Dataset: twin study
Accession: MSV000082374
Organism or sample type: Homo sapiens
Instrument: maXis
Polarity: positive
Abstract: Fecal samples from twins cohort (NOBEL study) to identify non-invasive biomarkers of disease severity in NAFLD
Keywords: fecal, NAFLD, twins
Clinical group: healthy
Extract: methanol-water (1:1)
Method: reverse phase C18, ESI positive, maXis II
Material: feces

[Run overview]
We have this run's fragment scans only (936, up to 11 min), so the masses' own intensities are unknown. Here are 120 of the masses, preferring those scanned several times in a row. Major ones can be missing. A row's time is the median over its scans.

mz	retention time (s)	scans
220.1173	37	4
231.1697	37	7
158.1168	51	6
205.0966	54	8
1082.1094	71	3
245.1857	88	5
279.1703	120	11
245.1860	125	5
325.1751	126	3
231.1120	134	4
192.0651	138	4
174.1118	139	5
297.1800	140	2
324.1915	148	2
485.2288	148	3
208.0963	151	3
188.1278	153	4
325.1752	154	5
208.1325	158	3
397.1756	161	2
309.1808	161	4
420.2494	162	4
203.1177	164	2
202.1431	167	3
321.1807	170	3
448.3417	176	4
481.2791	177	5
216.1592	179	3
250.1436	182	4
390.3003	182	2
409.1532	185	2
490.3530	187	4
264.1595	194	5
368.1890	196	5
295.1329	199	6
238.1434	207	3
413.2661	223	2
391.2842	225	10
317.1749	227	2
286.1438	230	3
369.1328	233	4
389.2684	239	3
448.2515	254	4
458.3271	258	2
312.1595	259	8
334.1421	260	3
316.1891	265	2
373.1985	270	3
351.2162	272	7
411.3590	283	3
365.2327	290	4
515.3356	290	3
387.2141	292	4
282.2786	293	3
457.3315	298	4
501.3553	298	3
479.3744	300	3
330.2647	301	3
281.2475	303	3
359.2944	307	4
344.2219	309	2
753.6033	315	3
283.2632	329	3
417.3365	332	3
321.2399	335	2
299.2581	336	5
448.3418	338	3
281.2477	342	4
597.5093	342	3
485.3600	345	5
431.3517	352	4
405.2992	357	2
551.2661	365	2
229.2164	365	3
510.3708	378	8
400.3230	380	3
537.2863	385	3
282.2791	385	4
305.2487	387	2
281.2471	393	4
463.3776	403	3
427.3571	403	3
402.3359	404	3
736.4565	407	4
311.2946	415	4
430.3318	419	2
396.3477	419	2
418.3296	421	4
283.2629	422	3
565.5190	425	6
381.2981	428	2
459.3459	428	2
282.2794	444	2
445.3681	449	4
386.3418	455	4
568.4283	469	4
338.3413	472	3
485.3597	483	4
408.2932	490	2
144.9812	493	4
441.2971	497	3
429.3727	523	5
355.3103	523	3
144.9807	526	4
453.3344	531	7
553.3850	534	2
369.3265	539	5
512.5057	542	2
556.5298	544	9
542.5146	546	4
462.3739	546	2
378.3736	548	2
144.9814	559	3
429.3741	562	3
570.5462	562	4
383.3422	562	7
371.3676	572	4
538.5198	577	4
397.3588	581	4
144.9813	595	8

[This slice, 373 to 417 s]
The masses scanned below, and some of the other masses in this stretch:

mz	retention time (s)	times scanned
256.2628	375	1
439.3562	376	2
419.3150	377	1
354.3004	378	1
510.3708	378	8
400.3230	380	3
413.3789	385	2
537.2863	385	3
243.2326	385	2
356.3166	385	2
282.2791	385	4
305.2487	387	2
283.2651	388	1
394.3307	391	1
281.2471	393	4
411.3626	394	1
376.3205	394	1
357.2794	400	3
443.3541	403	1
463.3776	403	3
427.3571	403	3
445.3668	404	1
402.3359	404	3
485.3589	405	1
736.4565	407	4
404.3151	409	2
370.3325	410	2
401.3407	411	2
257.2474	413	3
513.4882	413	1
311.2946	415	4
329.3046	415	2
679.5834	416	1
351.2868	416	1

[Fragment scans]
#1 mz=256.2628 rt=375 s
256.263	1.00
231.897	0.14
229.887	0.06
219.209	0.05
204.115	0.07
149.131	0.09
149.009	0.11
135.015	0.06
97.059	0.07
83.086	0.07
Ion formula probably C16H34NO+. May be an in-source fragment.

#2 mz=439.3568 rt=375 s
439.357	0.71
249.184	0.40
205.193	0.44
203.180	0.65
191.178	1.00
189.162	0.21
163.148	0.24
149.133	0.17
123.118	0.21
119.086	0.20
Composition C30H47O2+; not identified further. Class: Prenol lipids.
Peak formulas, by exact mass: 119.086 C9H11+ | 149.133 C11H17+ | 163.148 C12H19+ | 189.162 C14H21+ | 191.178 C14H23+ | 205.193 C15H25+ | 249.184 C16H25O2+ (loss of C14H22) | 439.357 precursor

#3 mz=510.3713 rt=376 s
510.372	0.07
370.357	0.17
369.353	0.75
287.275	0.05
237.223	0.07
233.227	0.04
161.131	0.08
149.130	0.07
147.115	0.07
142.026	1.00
[M+H]+ of C29H52NO4P; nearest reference CC(C)CCCC(C)C1CCC2C3CC=C4CC(OP(=O)(O)OCCN)CCC4(C)C3CCC12C, or a close isomer.
Peak formulas, by exact mass: 142.026 C2H9NO4P+ | 510.372 precursor

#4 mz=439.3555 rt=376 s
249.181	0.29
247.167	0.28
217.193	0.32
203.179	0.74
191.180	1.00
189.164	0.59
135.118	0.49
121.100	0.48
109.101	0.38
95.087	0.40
Small ions: 121.100 C9H13+, 109.101 C8H13+.

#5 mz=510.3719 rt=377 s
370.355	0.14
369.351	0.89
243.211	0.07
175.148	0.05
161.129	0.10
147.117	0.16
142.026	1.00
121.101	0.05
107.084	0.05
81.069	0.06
C29H52NO4P, [M+H]+: CC(C)CCCC(C)C1CCC2C3CC=C4CC(OP(=O)(O)OCCN)CCC4(C)C3CCC12C or an isomer (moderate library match).
Peak formulas, by exact mass: 81.069 C6H9+ | 121.101 C9H13+ | 142.026 C2H9NO4P+ | 147.117 C11H15+ | 175.148 C13H19+ | 243.211 C18H27+ | 369.351 C27H45+ (loss of C2H8NO4P)

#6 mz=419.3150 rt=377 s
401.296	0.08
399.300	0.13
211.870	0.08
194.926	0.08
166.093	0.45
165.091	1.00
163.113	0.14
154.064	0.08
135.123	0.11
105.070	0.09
Ion C26H43O4+, likely [M+H]+ of C26H42O4; structure open. Class: Prenol lipids.
Candidates for C26H42O4 [M+H]+, with the chance of each: 11'-Carboxy-alpha-chromanol, Cc1c(C)c2c(c(C)c1O)CCC(C)(CCCC(C)CCCC(C)CCC(=O)O)O2, p=0.39 | other, p=0.61
Peak formulas, by exact mass: 105.070 C8H9+ | 165.091 C10H13O2+

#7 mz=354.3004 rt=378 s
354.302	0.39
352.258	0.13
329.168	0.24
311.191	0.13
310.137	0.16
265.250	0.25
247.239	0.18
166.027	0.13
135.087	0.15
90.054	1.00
Ion formula probably C21H40NO3+. Some main peaks are unassigned, so the spectrum may be mixed.

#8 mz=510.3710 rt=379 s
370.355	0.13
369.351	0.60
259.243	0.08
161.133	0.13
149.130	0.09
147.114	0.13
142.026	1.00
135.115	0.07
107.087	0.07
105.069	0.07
Level 3: C29H52NO4P | [M+H]+ | CC(C)CCCC(C)C1CCC2C3CC=C4CC(OP(=O)(O)OCCN)CCC4(C)C3CCC12C or isomer.
Peak formulas, by exact mass: 105.069 C8H9+ | 135.115 C10H15+ | 142.026 C2H9NO4P+ | 161.133 C12H17+ | 259.243 C19H31+ | 369.351 C27H45+ (loss of C2H8NO4P)

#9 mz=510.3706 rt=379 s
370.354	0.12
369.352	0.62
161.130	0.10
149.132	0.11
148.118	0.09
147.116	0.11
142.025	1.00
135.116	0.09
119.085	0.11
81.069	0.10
C29H52NO4P, [M+H]+: CC(C)CCCC(C)C1CCC2C3CC=C4CC(OP(=O)(O)OCCN)CCC4(C)C3CCC12C or an isomer (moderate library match).
Peak formulas, by exact mass: 81.069 C6H9+ | 119.085 C9H11+ | 135.116 C10H15+ | 147.116 C11H15+ | 149.132 C11H17+ | 369.352 C27H45+ (loss of C2H8NO4P)

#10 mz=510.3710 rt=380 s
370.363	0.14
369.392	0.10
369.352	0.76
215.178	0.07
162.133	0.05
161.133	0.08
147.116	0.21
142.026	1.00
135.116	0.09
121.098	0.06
C29H52NO4P, [M+H]+: CC(C)CCCC(C)C1CCC2C3CC=C4CC(OP(=O)(O)OCCN)CCC4(C)C3CCC12C or an isomer (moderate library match).
Peak formulas, by exact mass: 135.116 C10H15+ | 142.026 C2H9NO4P+ | 147.116 C11H15+ | 161.133 C12H17+ | 215.178 C16H23+ | 369.352 C27H45+ (loss of C2H8NO4P)

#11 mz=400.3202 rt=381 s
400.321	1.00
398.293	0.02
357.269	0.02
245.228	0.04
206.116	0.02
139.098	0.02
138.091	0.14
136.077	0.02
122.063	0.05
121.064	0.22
Ion C26H42NO2+, likely [M+H]+ of C26H41NO2; structure open.
Peak formulas, by exact mass: 121.064 C8H9O+ | 138.091 C8H12NO+ | 206.116 C12H16NO2+ (loss of C14H26) | 400.321 precursor

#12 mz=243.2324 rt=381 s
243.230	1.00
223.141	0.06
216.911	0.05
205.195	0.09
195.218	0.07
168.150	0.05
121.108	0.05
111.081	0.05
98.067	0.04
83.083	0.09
Ion formula probably C15H31O2+.

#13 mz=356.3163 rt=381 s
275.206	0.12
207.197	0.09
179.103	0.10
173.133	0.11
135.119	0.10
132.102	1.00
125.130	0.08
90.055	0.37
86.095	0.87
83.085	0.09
Ion C21H42NO3+, likely [M+H]+ of C21H41NO3; structure open.
Peak formulas, by exact mass: 83.085 C6H11+ | 86.095 C5H12N+ | 90.055 C3H8NO2+ | 132.102 C6H14NO2+

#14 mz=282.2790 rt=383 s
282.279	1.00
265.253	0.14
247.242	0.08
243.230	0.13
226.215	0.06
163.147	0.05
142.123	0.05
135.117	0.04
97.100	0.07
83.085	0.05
Tentatively the lipid FA 18:1 amide (C18H35NO, [M+H]+).

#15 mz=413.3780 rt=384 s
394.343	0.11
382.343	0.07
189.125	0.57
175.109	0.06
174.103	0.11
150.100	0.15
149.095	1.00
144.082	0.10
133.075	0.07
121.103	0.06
Ion formula probably C29H49O+.
Peak formulas, by exact mass: 149.095 C10H13O+ | 174.103 C12H14O+•

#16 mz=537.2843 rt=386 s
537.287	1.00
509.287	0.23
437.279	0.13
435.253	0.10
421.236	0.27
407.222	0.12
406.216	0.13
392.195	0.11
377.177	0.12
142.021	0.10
Ion formula probably C33H37N4O3+. A better scan would help confirm this.
Peak formulas, by exact mass: 392.195 C23H26N3O3+ (loss of C10H11N) | 406.216 C29H28NO+ (loss of C4H9N3O2) | 407.222 C27H27N4+ (loss of C6H10O3) | 421.236 C28H29N4+ (loss of C5H8O3) | 435.253 C29H31N4+ (loss of C4H6O3) | 509.287 C32H37N4O2+ (loss of CO) | 537.287 precursor

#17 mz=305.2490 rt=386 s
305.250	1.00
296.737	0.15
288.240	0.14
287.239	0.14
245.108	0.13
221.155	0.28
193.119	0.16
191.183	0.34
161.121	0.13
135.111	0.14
Precursor loses H2O to 287.239.

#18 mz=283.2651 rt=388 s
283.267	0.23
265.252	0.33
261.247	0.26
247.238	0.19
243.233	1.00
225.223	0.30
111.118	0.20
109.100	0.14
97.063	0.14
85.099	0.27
No confident match or formula.

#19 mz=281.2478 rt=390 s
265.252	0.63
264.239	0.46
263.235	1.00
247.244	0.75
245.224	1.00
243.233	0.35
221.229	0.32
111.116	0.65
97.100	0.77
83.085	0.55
Composition C18H33O2+; not identified further.
Peak formulas, by exact mass: 83.085 C6H11+ (loss of C12H22O2) | 97.100 C7H13+ (loss of C11H20O2) | 111.116 C8H15+ (loss of C10H18O2) | 243.233 C15H31O2+ (loss of C3H2) | 245.224 C18H29+ (loss of 2 H2O) | 263.235 C18H31O+ (loss of H2O)

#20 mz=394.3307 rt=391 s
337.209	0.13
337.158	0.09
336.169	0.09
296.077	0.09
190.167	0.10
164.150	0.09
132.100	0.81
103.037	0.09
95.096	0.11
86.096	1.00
Probably FA 18:2 amide of leucine, C24H43NO3, as [M+H]+. Some main peaks are unassigned, so the spectrum may be mixed.

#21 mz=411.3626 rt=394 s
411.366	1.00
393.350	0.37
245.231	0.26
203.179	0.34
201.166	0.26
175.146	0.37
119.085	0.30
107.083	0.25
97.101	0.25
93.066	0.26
Precursor loses H2O to 393.350. Small ions: 119.085 C9H11+, 97.101 C7H13+.

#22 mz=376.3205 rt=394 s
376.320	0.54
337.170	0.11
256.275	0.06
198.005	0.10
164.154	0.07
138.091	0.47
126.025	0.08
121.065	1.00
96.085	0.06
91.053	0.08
Tentatively N-[2-(4-hydroxyphenyl)ethyl]hexadecanamide, CCCCCCCCCCCCCCCC(=O)NCCc1ccc(O)cc1 or a related isomer (C24H41NO2, [M+H]+).
Candidates for C24H41NO2 [M+H]+, with the chance of each: N-[2-(4-hydroxyphenyl)ethyl]hexadecanamide, CCCCCCCCCCCCCCCC(=O)NCCc1ccc(O)cc1, p=0.08 | CCCCCCCCCCCCCCCC(=O)NCCc1cccc(O)c1 (in silico), p=0.03 | other, p=0.89
Peak formulas, by exact mass: 121.065 C8H9O+ | 138.091 C8H12NO+ | 376.320 precursor

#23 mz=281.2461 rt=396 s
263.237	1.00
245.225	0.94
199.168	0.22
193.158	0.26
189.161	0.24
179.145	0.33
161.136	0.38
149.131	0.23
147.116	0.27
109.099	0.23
Probably FA 18:2, C18H32O2, as [M+H]+.
Peak formulas, by exact mass: 147.116 C11H15+ | 149.131 C11H17+ (loss of C7H16O2) | 193.158 C13H21O+ (loss of C5H12O) | 199.168 C12H23O2+ (loss of C6H10) | 245.225 C18H29+ (loss of 2 H2O) | 263.237 C18H31O+ (loss of H2O)

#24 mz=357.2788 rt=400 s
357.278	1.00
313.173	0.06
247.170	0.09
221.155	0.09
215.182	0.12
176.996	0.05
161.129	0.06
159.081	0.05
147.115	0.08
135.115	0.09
Ion formula probably C24H37O2+.

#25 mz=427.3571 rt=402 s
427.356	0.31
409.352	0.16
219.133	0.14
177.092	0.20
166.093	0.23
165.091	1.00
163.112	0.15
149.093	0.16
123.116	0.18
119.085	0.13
Composition C29H47O2+; not identified further.
Candidates for C29H46O2 [M+H]+, with the chance of each: CC(C)=CCCC(C)=CCCC(C)CCCC1(C)CCc2c(C)c(O)c(C)c(C)c2O1, p=0.14 | other, p=0.86
Peak formulas, by exact mass: 119.085 C9H11+ | 123.116 C9H15+ | 163.112 C11H15O+ | 165.091 C10H13O2+ | 427.356 precursor

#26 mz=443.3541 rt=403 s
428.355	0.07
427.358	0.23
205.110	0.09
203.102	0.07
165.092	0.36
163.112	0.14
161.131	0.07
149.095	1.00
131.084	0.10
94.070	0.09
Ion formula probably C29H47O3+. A better scan would help confirm this.
Peak formulas, by exact mass: 131.084 C10H11+ | 149.095 C10H13O+ | 163.112 C11H15O+

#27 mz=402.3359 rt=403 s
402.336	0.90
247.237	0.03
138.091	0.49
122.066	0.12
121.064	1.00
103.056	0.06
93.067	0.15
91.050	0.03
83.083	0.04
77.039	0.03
Ion C26H44NO2+, likely [M+H]+ of C26H43NO2; structure open. A better scan would help confirm this.
Peak formulas, by exact mass: 121.064 C8H9O+ | 138.091 C8H12NO+ | 402.336 precursor

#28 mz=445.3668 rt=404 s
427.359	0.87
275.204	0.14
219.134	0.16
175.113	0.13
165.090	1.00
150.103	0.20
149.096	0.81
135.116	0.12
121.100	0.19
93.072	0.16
Composition C29H49O3+; not identified further.
Peak formulas, by exact mass: 121.100 C9H13+ | 135.116 C10H15+ | 149.096 C10H13O+ | 150.103 C10H14O+• | 165.090 C10H13O2+

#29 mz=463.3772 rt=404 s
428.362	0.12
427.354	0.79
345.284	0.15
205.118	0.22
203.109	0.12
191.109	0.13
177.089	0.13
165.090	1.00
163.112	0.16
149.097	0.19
Ion C29H51O4+, likely [M+H]+ of C29H50O4; structure open. A better scan would help confirm this.
Peak formulas, by exact mass: 163.112 C11H15O+ | 165.090 C10H13O2+ | 177.089 C11H13O2+ | 427.354 C29H47O2+ (loss of 2 H2O) | 428.362 C29H48O2+•

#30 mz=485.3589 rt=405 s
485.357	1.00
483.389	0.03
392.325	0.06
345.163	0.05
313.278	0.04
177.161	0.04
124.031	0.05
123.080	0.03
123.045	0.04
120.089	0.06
Comes out with scan 29, and together they fit one molecule, C29H50O4, as [M+H]+ there and [M+Na]+ here. The ion is then C29H50NaO4+.

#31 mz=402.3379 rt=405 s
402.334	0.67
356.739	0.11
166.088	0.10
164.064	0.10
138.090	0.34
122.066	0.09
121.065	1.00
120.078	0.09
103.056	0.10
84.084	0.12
Ion C26H44NO2+, likely [M+H]+ of C26H43NO2; structure open.
Peak formulas, by exact mass: 121.065 C8H9O+ | 138.090 C8H12NO+ | 402.334 precursor

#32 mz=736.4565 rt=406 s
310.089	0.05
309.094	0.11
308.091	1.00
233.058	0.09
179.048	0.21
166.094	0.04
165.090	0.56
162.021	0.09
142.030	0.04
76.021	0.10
Composition C39H66N3O8S+; not identified further.
Peak formulas, by exact mass: 76.021 C2H6NS+ | 162.021 C5H8NO3S+ | 165.090 C10H13O2+

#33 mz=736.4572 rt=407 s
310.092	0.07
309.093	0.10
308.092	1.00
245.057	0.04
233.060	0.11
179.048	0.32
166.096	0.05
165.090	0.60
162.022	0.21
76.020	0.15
Composition C39H66N3O8S+; not identified further.
Peak formulas, by exact mass: 76.020 C2H6NS+ | 162.022 C5H8NO3S+ | 165.090 C10H13O2+ | 233.060 C16H9O2+ | 245.057 C9H13N2O4S+

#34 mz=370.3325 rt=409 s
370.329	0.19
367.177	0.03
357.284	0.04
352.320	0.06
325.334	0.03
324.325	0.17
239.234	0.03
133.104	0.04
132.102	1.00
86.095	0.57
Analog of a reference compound (CCCCCCCCCCCC(=O)NC(CC(C)C)C(=O)O); mass difference +56.0626, +C4H8. That gives C22H43NO3 ([M+H]+). Suggests C4H8 more (longer chain). The link is tentative.
Peak formulas, by exact mass: 86.095 C5H12N+ | 132.102 C6H14NO2+ | 324.325 C21H42NO+ (loss of CH2O2) | 370.329 precursor

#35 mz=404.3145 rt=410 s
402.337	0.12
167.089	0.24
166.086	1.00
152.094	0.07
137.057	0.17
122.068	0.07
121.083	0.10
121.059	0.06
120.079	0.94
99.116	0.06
Composition C25H42NO3+; not identified further. A better scan would help confirm this.

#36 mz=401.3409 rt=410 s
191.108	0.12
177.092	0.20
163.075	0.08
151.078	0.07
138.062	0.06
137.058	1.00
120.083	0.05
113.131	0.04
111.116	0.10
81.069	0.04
Composition C27H45O2+; not identified further. A better scan would help confirm this. Some main peaks are unassigned, so the spectrum may be mixed.

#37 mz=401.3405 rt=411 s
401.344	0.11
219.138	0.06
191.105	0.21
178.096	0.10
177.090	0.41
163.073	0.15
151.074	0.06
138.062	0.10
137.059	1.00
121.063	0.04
Composition C27H45O2+; not identified further. Class: Prenol lipids.
Peak formulas, by exact mass: 121.063 C8H9O+ | 137.059 C8H9O2+ | 151.074 C9H11O2+ | 177.090 C11H13O2+ | 191.105 C12H15O2+ | 219.138 C14H19O2+ (loss of C13H26) | 401.344 precursor

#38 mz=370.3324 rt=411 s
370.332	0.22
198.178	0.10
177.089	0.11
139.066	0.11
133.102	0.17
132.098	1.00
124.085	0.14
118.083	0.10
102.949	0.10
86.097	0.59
Composition C22H44NO3+; not identified further. Some main peaks are unassigned, so the spectrum may be mixed.

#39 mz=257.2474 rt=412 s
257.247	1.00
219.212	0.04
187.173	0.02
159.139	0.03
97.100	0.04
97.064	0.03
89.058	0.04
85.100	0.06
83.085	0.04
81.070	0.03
Composition C16H33O2+; not identified further.

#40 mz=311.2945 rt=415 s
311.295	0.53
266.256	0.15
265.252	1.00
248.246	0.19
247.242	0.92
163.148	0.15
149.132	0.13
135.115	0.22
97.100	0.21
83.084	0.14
Composition C20H39O2+; not identified further. Class: Fatty Acyls.
Peak formulas, by exact mass: 97.100 C7H13+ | 135.115 C10H15+ | 149.132 C11H17+ | 163.148 C12H19+ | 247.242 C18H31+ | 265.252 C18H33O+ (loss of C2H6O) | 311.295 precursor

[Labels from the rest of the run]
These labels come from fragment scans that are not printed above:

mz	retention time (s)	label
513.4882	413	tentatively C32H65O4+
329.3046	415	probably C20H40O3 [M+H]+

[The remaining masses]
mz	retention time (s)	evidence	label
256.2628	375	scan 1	tentatively C16H34NO+
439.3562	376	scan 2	C30H47O2+
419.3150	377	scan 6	probably C26H42O4 [M+H]+
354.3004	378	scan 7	tentatively C21H40NO3+ (the spectrum may be mixed)
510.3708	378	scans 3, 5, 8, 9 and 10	tentatively CC(C)CCCC(C)C1CCC2C3CC=C4CC(OP(=O)(O)OCCN)CCC4(C)C3CCC12C or an isomer, C29H52NO4P [M+H]+
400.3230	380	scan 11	probably C26H41NO2 [M+H]+
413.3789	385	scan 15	tentatively C29H49O+
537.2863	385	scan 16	tentatively C33H37N4O3+
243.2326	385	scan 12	tentatively C15H31O2+
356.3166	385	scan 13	probably C21H41NO3 [M+H]+
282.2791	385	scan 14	tentatively FA 18:1 amide, C18H35NO [M+H]+, usually a lab contaminant
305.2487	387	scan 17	unassigned
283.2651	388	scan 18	unassigned
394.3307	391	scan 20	likely FA 18:2 amide of leucine, C24H43NO3 [M+H]+ (the spectrum may be mixed)
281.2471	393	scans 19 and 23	likely FA 18:2, C18H32O2 [M+H]+
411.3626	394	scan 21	unassigned
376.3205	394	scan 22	tentatively N-[2-(4-hydroxyphenyl)ethyl]hexadecanamide or an isomer, C24H41NO2 [M+H]+
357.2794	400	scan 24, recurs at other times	tentatively C24H37O2+ (perhaps background, or a peak's tail)
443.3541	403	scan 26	tentatively C29H47O3+
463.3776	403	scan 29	probably C29H50O4 [M+H]+
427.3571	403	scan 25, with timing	probably [M+H-2H2O]+ of the molecule that gives 463.3776 (C29H50O4)
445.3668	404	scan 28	C29H49O3+
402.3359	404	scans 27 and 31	probably C26H43NO2 [M+H]+
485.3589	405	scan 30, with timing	probably [M+Na]+ of the molecule that gives 463.3776 (C29H50O4)
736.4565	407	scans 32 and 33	C39H66N3O8S+
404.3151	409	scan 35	probably C25H42NO3+
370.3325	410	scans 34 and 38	probably C22H43NO3 [M+H]+
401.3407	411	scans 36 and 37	probably C27H45O2+ (the spectrum may be mixed)
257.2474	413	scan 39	probably C16H33O2+
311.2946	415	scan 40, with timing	probably [M+H-H2O]+ of the molecule that gives 329.3046 (C20H40O3)
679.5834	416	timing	probably [2M+Na]+ of the molecule that gives 329.3046 (C20H40O3)
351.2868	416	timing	probably [M+Na]+ of the molecule that gives 329.3046 (C20H40O3)

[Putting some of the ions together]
- At 403 s, 3 masses probably come from one molecule, C29H50O4: 463.3776 [M+H]+, 485.3589 [M+Na]+ and 427.3571 [M+H-2H2O]+.
- At 415 s, 4 masses probably come from one molecule, C20H40O3: 329.3046 [M+H]+, 351.2868 [M+Na]+, 311.2946 [M+H-H2O]+ and 679.5834 [2M+Na]+.